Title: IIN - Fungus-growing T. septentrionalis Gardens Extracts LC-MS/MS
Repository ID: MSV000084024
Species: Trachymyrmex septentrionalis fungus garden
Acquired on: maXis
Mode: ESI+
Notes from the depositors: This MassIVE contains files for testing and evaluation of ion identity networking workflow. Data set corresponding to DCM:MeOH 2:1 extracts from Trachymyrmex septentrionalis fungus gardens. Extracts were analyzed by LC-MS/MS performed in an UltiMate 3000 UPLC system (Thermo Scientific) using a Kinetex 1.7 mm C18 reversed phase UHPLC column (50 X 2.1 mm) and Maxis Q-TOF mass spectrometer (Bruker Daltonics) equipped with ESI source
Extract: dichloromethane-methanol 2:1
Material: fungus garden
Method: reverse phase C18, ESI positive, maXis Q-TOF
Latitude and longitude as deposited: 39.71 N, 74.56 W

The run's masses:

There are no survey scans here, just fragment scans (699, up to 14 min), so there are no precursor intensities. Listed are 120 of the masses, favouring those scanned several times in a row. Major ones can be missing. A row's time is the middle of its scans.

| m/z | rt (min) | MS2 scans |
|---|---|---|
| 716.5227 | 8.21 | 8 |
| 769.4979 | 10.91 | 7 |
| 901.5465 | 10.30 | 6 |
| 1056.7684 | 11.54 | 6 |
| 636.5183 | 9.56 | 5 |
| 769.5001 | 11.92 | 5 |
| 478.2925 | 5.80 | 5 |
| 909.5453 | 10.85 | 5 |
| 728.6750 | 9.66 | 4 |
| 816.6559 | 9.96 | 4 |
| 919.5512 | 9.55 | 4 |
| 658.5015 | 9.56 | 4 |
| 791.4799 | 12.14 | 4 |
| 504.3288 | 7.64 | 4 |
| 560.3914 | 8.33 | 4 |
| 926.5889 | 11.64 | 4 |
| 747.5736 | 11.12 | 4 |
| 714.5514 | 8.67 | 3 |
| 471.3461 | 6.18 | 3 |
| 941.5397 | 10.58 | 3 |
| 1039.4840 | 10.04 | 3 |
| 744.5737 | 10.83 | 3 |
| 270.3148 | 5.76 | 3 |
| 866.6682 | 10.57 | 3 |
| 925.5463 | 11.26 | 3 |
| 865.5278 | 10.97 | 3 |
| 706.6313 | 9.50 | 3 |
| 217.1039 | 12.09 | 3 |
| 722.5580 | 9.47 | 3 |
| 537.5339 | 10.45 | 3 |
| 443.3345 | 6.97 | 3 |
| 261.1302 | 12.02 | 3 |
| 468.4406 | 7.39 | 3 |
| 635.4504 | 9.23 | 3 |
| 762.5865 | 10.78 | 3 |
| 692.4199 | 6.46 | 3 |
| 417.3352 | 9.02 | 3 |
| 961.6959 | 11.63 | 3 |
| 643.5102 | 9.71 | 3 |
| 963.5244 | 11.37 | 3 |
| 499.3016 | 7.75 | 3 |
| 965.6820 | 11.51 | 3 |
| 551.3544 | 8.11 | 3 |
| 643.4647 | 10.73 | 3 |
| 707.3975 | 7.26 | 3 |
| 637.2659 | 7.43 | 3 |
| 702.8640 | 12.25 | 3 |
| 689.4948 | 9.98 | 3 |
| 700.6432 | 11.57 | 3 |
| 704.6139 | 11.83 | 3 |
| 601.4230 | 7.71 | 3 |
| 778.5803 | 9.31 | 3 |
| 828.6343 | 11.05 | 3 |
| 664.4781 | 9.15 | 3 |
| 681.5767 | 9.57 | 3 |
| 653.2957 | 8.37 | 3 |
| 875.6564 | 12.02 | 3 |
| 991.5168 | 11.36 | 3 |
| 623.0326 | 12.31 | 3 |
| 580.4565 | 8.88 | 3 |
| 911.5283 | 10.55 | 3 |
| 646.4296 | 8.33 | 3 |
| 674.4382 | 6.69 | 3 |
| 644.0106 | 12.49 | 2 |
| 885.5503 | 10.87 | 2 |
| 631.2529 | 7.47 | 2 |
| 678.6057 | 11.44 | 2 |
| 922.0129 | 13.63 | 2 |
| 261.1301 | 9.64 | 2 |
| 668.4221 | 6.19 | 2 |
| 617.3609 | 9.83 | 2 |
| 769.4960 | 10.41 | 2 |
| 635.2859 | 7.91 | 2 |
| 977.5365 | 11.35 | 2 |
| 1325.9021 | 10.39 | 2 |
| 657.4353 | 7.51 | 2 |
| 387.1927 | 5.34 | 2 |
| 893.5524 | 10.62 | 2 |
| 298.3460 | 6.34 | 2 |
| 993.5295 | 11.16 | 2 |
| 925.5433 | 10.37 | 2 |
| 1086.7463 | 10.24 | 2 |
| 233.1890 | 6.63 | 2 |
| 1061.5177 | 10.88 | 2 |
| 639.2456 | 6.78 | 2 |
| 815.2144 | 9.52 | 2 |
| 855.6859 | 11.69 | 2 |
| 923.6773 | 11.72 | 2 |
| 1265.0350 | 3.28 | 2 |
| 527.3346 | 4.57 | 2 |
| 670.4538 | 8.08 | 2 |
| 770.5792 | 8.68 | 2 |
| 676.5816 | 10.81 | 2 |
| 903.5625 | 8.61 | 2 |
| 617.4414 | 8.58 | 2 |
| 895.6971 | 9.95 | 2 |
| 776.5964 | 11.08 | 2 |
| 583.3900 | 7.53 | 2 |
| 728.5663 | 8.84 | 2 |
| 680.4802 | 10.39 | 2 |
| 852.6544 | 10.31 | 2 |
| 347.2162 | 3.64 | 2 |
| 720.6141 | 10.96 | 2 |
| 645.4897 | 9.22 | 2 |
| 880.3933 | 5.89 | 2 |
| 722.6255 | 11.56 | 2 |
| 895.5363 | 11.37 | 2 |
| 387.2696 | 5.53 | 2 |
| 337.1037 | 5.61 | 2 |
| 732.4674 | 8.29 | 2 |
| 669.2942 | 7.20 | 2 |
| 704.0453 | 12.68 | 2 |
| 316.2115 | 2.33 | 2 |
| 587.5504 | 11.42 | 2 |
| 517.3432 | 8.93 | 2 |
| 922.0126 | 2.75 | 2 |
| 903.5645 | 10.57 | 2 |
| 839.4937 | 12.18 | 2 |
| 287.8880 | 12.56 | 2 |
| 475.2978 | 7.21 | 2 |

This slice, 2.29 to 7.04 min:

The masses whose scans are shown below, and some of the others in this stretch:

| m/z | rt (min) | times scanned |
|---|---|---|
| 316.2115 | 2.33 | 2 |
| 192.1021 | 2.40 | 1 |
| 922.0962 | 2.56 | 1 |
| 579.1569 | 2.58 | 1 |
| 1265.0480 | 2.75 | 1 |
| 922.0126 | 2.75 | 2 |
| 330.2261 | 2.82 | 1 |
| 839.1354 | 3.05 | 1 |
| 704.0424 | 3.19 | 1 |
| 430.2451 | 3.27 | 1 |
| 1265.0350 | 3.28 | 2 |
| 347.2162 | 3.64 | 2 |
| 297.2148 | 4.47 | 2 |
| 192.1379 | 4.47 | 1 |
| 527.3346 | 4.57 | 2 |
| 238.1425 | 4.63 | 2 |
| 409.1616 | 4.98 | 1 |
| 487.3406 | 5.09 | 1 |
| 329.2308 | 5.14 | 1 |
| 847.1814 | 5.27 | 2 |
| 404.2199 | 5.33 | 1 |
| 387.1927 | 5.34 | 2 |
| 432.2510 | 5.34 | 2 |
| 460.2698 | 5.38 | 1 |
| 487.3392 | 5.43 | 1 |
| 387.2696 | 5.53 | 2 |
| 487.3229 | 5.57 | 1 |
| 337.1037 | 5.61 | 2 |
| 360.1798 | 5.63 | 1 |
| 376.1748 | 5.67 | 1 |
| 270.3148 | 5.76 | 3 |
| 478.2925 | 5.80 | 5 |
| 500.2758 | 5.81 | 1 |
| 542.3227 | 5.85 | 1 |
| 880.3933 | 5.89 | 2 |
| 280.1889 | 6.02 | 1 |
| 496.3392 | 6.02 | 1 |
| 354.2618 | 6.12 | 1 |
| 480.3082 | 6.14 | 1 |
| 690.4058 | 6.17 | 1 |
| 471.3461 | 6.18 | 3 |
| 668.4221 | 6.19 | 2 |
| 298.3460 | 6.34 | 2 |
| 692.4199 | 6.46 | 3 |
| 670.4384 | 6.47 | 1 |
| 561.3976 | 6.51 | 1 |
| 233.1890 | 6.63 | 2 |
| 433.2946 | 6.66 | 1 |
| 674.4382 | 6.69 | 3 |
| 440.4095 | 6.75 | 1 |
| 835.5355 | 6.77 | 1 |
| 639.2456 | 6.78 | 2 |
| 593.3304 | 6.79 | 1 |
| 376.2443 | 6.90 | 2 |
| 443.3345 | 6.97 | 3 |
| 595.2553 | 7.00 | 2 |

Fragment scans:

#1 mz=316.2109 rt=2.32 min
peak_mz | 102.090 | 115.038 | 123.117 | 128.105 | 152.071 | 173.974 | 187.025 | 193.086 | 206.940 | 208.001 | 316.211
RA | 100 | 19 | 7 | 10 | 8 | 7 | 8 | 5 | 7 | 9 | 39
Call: Likely formula C16H29NO5 ([M+H]+, ion C16H30NO5+).
Ranked candidates for C16H29NO5 [M+H]+: COC(=O)CCC(=O)OCCN1C(C)(C)CC(O)CC1(C)C: 0.11 | CC1(C)CC(OC(=O)CCCC(=O)O)CC(C)(C)N1CCO (in silico): 0.03 | COC(=O)CCC(=O)OC1CC(C)(C)N(CCO)C(C)(C)C1 (in silico): 0.03 | other: 0.83
Fragment ions: 102.090 C5H12NO+ | 115.038 C5H7O3+ | 123.117 C9H15+ | 152.071 C8H10NO2+ | 316.211 precursor

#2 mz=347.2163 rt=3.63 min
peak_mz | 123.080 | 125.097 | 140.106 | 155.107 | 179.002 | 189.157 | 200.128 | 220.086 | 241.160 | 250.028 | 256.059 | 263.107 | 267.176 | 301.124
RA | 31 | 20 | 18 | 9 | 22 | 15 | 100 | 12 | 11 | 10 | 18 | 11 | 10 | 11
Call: Tentative formulas, best first: C16H31N2O6+ 0.11.

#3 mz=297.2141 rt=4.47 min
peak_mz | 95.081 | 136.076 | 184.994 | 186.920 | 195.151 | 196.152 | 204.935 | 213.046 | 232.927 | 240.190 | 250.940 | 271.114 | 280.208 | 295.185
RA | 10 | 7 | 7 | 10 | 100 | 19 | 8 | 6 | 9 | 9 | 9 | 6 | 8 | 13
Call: Ion formula probably C16H29N2O3+. A better scan would help confirm this. Some main peaks are unassigned, so the spectrum may be mixed.

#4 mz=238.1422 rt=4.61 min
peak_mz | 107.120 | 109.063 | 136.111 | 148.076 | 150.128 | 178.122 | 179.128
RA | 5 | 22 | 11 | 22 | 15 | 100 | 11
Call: Likely formula C13H19NO3 ([M+H]+, ion C13H20NO3+).
Fragment ions: 109.063 C7H9O+ | 136.111 C9H14N+ | 148.076 C9H10NO+ (C4H10O2 lost) | 150.128 C10H16N+ (C3H4O3 lost) | 178.122 C11H16NO+ (C2H4O2 lost)

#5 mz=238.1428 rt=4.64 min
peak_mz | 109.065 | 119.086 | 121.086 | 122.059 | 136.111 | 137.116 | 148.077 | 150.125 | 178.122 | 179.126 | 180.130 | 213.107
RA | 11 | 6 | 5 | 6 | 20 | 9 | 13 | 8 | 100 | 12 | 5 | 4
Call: Likely formula C13H19NO3 ([M+H]+, ion C13H20NO3+).
Fragment ions: 109.065 C7H9O+ | 119.086 C9H11+ | 121.086 C5H13O3+ | 122.059 C7H8NO+ | 136.111 C9H14N+ | 148.077 C9H10NO+ (C4H10O2 lost) | 178.122 C11H16NO+ (C2H4O2 lost)

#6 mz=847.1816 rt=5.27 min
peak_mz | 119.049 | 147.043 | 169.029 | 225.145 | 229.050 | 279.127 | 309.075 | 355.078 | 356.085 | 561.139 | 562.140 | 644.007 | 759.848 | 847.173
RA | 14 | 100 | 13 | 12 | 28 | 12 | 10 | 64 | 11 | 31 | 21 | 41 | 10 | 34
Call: Ion formula probably C43H36NaO17+.
Ranked candidates for C43H36O17 [M+Na]+: CC(=O)OC1C(COC(=O)C=Cc2ccc(O)cc2)OC(Oc2c(-c3ccc(O)cc3)oc3cc(O)cc(O)c3c2=O)C(OC(=O)C=Cc2ccc(O)cc2)C1OC(C)=O: 0.38 | other: 0.62
Fragment ions: 119.049 C8H7O+ | 147.043 C9H7O2+ | 229.050 C13H9O4+

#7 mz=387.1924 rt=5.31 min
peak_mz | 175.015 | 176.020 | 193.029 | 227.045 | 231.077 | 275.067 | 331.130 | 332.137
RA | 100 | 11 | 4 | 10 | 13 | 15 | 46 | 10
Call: Ion formula probably C19H32O6P+.
Ranked candidates for C19H31O6P [M+H]+: CC(C)(C)c1ccc(OP2(=O)OCC(CO)(CO)CO2)c(C(C)(C)C)c1 (in silico): 0.18 | other: 0.82
Fragment ions: 175.015 C6H8O4P+ | 227.045 C10H12O4P+ | 231.077 C10H16O4P+ | 275.067 C11H16O6P+ | 331.130 C15H24O6P+ (C4H8 lost)

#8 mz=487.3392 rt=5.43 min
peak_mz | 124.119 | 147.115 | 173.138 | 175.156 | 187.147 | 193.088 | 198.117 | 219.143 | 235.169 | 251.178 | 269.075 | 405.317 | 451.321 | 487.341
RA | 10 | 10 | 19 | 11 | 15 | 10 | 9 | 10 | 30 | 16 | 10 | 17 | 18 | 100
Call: Ion formula probably C30H47O5+.

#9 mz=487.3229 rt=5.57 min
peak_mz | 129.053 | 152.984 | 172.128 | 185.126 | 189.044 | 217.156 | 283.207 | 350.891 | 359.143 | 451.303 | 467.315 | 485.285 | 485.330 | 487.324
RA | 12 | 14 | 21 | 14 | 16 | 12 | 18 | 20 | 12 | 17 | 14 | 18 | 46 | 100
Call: Neutral losses: HF to 467.315, 2 H2O to 451.303.

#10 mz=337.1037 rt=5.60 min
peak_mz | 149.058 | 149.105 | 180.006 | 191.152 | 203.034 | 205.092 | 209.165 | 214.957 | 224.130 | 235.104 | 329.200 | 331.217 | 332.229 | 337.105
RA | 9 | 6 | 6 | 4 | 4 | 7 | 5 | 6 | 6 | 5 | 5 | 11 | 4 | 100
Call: Composition C18H18NaO5+; not identified further. This ion alone may not settle the call.

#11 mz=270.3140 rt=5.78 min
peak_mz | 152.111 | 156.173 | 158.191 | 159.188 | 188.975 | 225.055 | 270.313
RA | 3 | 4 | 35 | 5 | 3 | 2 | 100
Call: Composition C18H40N+; not identified further. A better scan would help confirm this.
Fragment ions: 158.191 C10H24N+ | 270.313 precursor

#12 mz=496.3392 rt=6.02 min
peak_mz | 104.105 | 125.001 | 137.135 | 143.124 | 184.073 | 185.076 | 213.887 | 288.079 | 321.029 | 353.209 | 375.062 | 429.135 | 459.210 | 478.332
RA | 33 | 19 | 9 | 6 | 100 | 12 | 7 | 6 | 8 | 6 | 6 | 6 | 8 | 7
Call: Composition C24H51NO7P+; not identified further. A better scan would help confirm this.
Fragment ions: 125.001 C2H6O4P+ | 184.073 C5H15NO4P+ | 353.209 C16H34O6P+ | 478.332 C24H49NO6P+ (H2O lost)

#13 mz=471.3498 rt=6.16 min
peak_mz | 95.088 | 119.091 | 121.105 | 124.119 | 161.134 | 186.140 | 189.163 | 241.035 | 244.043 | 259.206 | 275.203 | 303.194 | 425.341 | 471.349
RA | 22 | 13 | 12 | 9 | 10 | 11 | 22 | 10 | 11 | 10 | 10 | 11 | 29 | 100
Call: Ion formula probably C30H47O4+.

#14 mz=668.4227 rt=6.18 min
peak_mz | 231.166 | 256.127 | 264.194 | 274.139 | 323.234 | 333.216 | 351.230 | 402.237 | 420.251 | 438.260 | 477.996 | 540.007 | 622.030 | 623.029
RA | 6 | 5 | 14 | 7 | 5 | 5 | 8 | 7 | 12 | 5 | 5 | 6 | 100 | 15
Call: Ion formula probably C33H58N5O9+. A better scan would help confirm this. Some main peaks are unassigned, so the spectrum may be mixed.

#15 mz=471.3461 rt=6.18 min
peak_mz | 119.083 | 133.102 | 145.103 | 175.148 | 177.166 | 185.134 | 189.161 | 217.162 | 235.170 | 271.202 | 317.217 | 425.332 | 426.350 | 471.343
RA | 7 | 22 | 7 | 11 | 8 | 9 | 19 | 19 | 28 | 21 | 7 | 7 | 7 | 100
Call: Composition C30H47O4+; not identified further.

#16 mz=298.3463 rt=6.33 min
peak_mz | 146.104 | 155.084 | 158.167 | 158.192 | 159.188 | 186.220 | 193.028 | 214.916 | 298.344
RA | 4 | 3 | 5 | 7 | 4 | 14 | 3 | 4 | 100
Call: Ion formula probably C20H44N+. A better scan would help confirm this.

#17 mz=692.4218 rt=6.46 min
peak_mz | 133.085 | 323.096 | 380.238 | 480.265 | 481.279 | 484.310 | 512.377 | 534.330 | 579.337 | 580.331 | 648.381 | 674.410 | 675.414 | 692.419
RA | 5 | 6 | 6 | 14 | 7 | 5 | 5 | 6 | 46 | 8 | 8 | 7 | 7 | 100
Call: Ion formula probably C33H59N5NaO9+. This ion alone may not settle the call.
Fragment ions: 648.381 C32H55N3NaO9+ (CH4N2 lost) | 674.410 C33H57N5NaO8+ (H2O lost) | 692.419 precursor

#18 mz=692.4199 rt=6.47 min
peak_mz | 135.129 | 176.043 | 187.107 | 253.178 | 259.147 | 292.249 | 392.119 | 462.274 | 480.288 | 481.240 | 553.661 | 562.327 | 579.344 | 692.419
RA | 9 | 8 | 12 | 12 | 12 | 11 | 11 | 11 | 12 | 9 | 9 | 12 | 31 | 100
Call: Ion formula probably C33H59N5NaO9+. This ion alone may not settle the call.
Fragment ions: 187.107 C8H15N2O3+ | 392.119 C14H19N5NaO7+ | 462.274 C23H36N5O5+ | 692.419 precursor

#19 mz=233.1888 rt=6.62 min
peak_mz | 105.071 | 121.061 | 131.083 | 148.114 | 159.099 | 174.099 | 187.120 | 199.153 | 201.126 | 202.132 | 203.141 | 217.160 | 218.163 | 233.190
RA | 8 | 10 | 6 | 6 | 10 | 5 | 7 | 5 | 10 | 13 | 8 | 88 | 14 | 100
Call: Ion formula probably C16H25O+.
Fragment ions: 105.071 C8H9+ | 203.141 C14H19O+ (C2H6 lost) | 217.160 C15H21O+ (CH4 lost) | 233.190 precursor

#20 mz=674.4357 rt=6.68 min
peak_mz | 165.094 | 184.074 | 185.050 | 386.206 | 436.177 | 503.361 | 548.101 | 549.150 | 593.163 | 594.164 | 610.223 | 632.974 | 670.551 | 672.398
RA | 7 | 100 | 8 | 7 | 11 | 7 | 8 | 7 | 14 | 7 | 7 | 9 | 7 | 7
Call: Tentatively the lipid PS O-29:3 (C35H64NO9P, [M+H]+).

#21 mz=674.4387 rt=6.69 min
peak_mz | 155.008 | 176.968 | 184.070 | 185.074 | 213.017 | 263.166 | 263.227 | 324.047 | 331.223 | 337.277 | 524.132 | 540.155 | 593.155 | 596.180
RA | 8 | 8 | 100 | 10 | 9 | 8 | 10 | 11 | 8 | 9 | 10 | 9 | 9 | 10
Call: Ion formula probably C35H65NO9P+.

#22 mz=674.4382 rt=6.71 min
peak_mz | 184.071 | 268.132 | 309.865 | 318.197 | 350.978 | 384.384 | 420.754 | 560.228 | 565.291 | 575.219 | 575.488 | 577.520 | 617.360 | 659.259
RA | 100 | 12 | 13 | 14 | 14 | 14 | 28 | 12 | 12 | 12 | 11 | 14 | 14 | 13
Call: Likely the lipid PS 29:1 (C35H66NO10P, [M+H-H2O]+).

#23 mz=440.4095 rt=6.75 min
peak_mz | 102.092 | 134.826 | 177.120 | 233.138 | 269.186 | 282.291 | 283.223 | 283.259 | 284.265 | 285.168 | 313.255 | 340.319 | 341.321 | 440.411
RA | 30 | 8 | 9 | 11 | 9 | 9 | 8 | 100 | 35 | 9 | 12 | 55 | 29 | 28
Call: Composition C27H54NO3+; not identified further. A better scan would help confirm this. Some main peaks are unassigned, so the spectrum may be mixed.

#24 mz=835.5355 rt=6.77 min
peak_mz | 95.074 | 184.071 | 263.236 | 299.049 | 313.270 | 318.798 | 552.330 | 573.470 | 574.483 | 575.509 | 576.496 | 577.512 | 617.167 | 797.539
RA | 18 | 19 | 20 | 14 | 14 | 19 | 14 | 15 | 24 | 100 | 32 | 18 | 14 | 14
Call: Ion formula probably C43H80O13P+.

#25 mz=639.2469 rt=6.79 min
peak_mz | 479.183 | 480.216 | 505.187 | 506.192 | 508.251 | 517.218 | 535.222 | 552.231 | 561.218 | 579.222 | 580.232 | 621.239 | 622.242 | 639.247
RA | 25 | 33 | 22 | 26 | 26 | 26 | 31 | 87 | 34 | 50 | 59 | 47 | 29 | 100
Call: Ion formula probably C35H35N4O8+.
Fragment ions: 508.251 C33H34NO4+ | 517.218 C31H33O7+ | 561.218 C31H33N2O8+ (C4H2N2 lost) | 579.222 C33H31N4O6+ (C2H4O2 lost) | 621.239 C35H33N4O7+ (H2O lost) | 639.247 precursor

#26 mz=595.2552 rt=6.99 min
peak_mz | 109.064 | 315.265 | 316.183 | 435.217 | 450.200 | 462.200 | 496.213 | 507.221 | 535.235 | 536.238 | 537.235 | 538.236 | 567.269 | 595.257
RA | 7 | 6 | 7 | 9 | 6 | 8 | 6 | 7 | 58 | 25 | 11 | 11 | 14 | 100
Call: Likely formula C34H34N4O6 ([M+H]+, ion C34H35N4O6+). A better scan would help confirm this.
Fragment ions: 109.064 C7H9O+ | 316.183 C21H22N3+ | 462.200 C26H28N3O5+ | 496.213 C31H30NO5+ (C3H5N3O lost) | 535.235 C32H31N4O4+ (C2H4O2 lost) | 537.235 C33H33N2O5+ (CH2N2O lost) | 538.236 C32H32N3O5+ (C2H3NO lost) | 595.257 precursor

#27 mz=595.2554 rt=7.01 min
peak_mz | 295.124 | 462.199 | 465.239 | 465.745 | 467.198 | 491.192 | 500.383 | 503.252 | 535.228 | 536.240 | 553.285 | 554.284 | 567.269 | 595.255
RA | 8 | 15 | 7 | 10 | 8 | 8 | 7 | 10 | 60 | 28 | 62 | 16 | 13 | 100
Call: Ion formula probably C34H35N4O6+. A better scan would help confirm this.

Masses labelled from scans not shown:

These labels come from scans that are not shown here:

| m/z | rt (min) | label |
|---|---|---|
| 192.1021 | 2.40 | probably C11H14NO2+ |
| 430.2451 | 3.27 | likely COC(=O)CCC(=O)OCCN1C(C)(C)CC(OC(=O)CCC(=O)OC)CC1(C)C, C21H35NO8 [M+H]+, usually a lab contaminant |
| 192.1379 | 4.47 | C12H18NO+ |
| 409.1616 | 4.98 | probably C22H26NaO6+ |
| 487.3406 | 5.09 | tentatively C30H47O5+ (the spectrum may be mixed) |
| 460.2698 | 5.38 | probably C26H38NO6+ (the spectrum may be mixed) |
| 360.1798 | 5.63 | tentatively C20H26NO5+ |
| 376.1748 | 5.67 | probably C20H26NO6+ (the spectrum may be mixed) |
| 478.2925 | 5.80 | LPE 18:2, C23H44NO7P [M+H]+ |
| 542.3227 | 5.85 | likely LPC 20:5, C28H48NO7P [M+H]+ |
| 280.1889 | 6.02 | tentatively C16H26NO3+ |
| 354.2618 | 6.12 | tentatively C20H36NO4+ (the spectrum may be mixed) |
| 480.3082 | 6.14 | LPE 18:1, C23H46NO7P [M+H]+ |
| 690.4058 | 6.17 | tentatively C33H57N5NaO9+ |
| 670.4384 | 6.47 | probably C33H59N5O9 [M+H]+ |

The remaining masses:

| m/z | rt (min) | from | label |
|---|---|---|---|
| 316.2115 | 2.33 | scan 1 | probably C16H29NO5 [M+H]+ |
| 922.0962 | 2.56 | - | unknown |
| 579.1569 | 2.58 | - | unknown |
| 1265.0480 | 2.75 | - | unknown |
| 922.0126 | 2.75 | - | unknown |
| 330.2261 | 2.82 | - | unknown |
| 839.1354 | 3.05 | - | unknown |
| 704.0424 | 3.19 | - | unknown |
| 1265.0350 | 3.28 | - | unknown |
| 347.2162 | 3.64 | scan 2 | unknown |
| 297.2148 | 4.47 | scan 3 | tentatively C16H29N2O3+ (the spectrum may be mixed) |
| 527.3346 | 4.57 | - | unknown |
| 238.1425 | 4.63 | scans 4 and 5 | probably C13H19NO3 [M+H]+ |
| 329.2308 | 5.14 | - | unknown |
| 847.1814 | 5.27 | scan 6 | tentatively C43H36NaO17+ |
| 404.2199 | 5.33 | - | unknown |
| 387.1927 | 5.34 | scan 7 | tentatively C19H32O6P+ |
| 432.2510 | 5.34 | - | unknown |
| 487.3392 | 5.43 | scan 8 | tentatively C30H47O5+ |
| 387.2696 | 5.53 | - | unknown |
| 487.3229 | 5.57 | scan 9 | unknown |
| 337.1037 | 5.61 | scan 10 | probably C18H18NaO5+ |
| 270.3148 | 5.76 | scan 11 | probably C18H40N+ |
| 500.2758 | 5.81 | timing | probably [M+Na]+ of the molecule that gives 478.2925 (LPE 18:2) |
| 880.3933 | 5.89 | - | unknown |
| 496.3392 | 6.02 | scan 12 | probably C24H51NO7P+ |
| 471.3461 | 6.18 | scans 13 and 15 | tentatively C30H47O4+ |
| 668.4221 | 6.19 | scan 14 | tentatively C33H58N5O9+ (the spectrum may be mixed) |
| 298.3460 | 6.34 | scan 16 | tentatively C20H44N+ |
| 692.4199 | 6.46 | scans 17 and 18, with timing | probably [M+Na]+ of the molecule that gives 670.4384 (C33H59N5O9) |
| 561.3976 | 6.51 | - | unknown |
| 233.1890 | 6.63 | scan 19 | tentatively C16H25O+ |
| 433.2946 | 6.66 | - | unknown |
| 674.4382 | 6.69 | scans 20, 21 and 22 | likely PS 29:1, C35H66NO10P [M+H-H2O]+ |
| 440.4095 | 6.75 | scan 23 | probably C27H54NO3+ (the spectrum may be mixed) |
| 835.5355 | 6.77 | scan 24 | tentatively C43H80O13P+ |
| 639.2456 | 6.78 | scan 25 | tentatively C35H35N4O8+ |
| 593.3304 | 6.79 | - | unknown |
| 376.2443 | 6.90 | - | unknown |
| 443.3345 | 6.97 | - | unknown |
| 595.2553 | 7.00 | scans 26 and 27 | probably C34H34N4O6 [M+H]+ |

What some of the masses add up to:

- At 5.80 min, 2 masses probably come from one molecule, LPE 18:2 (C23H44NO7P): 478.2925 [M+H]+ and 500.2758 [M+Na]+.
- At 6.47 min, 2 masses probably come from one molecule, C33H59N5O9: 670.4384 [M+H]+ and 692.4199 [M+Na]+.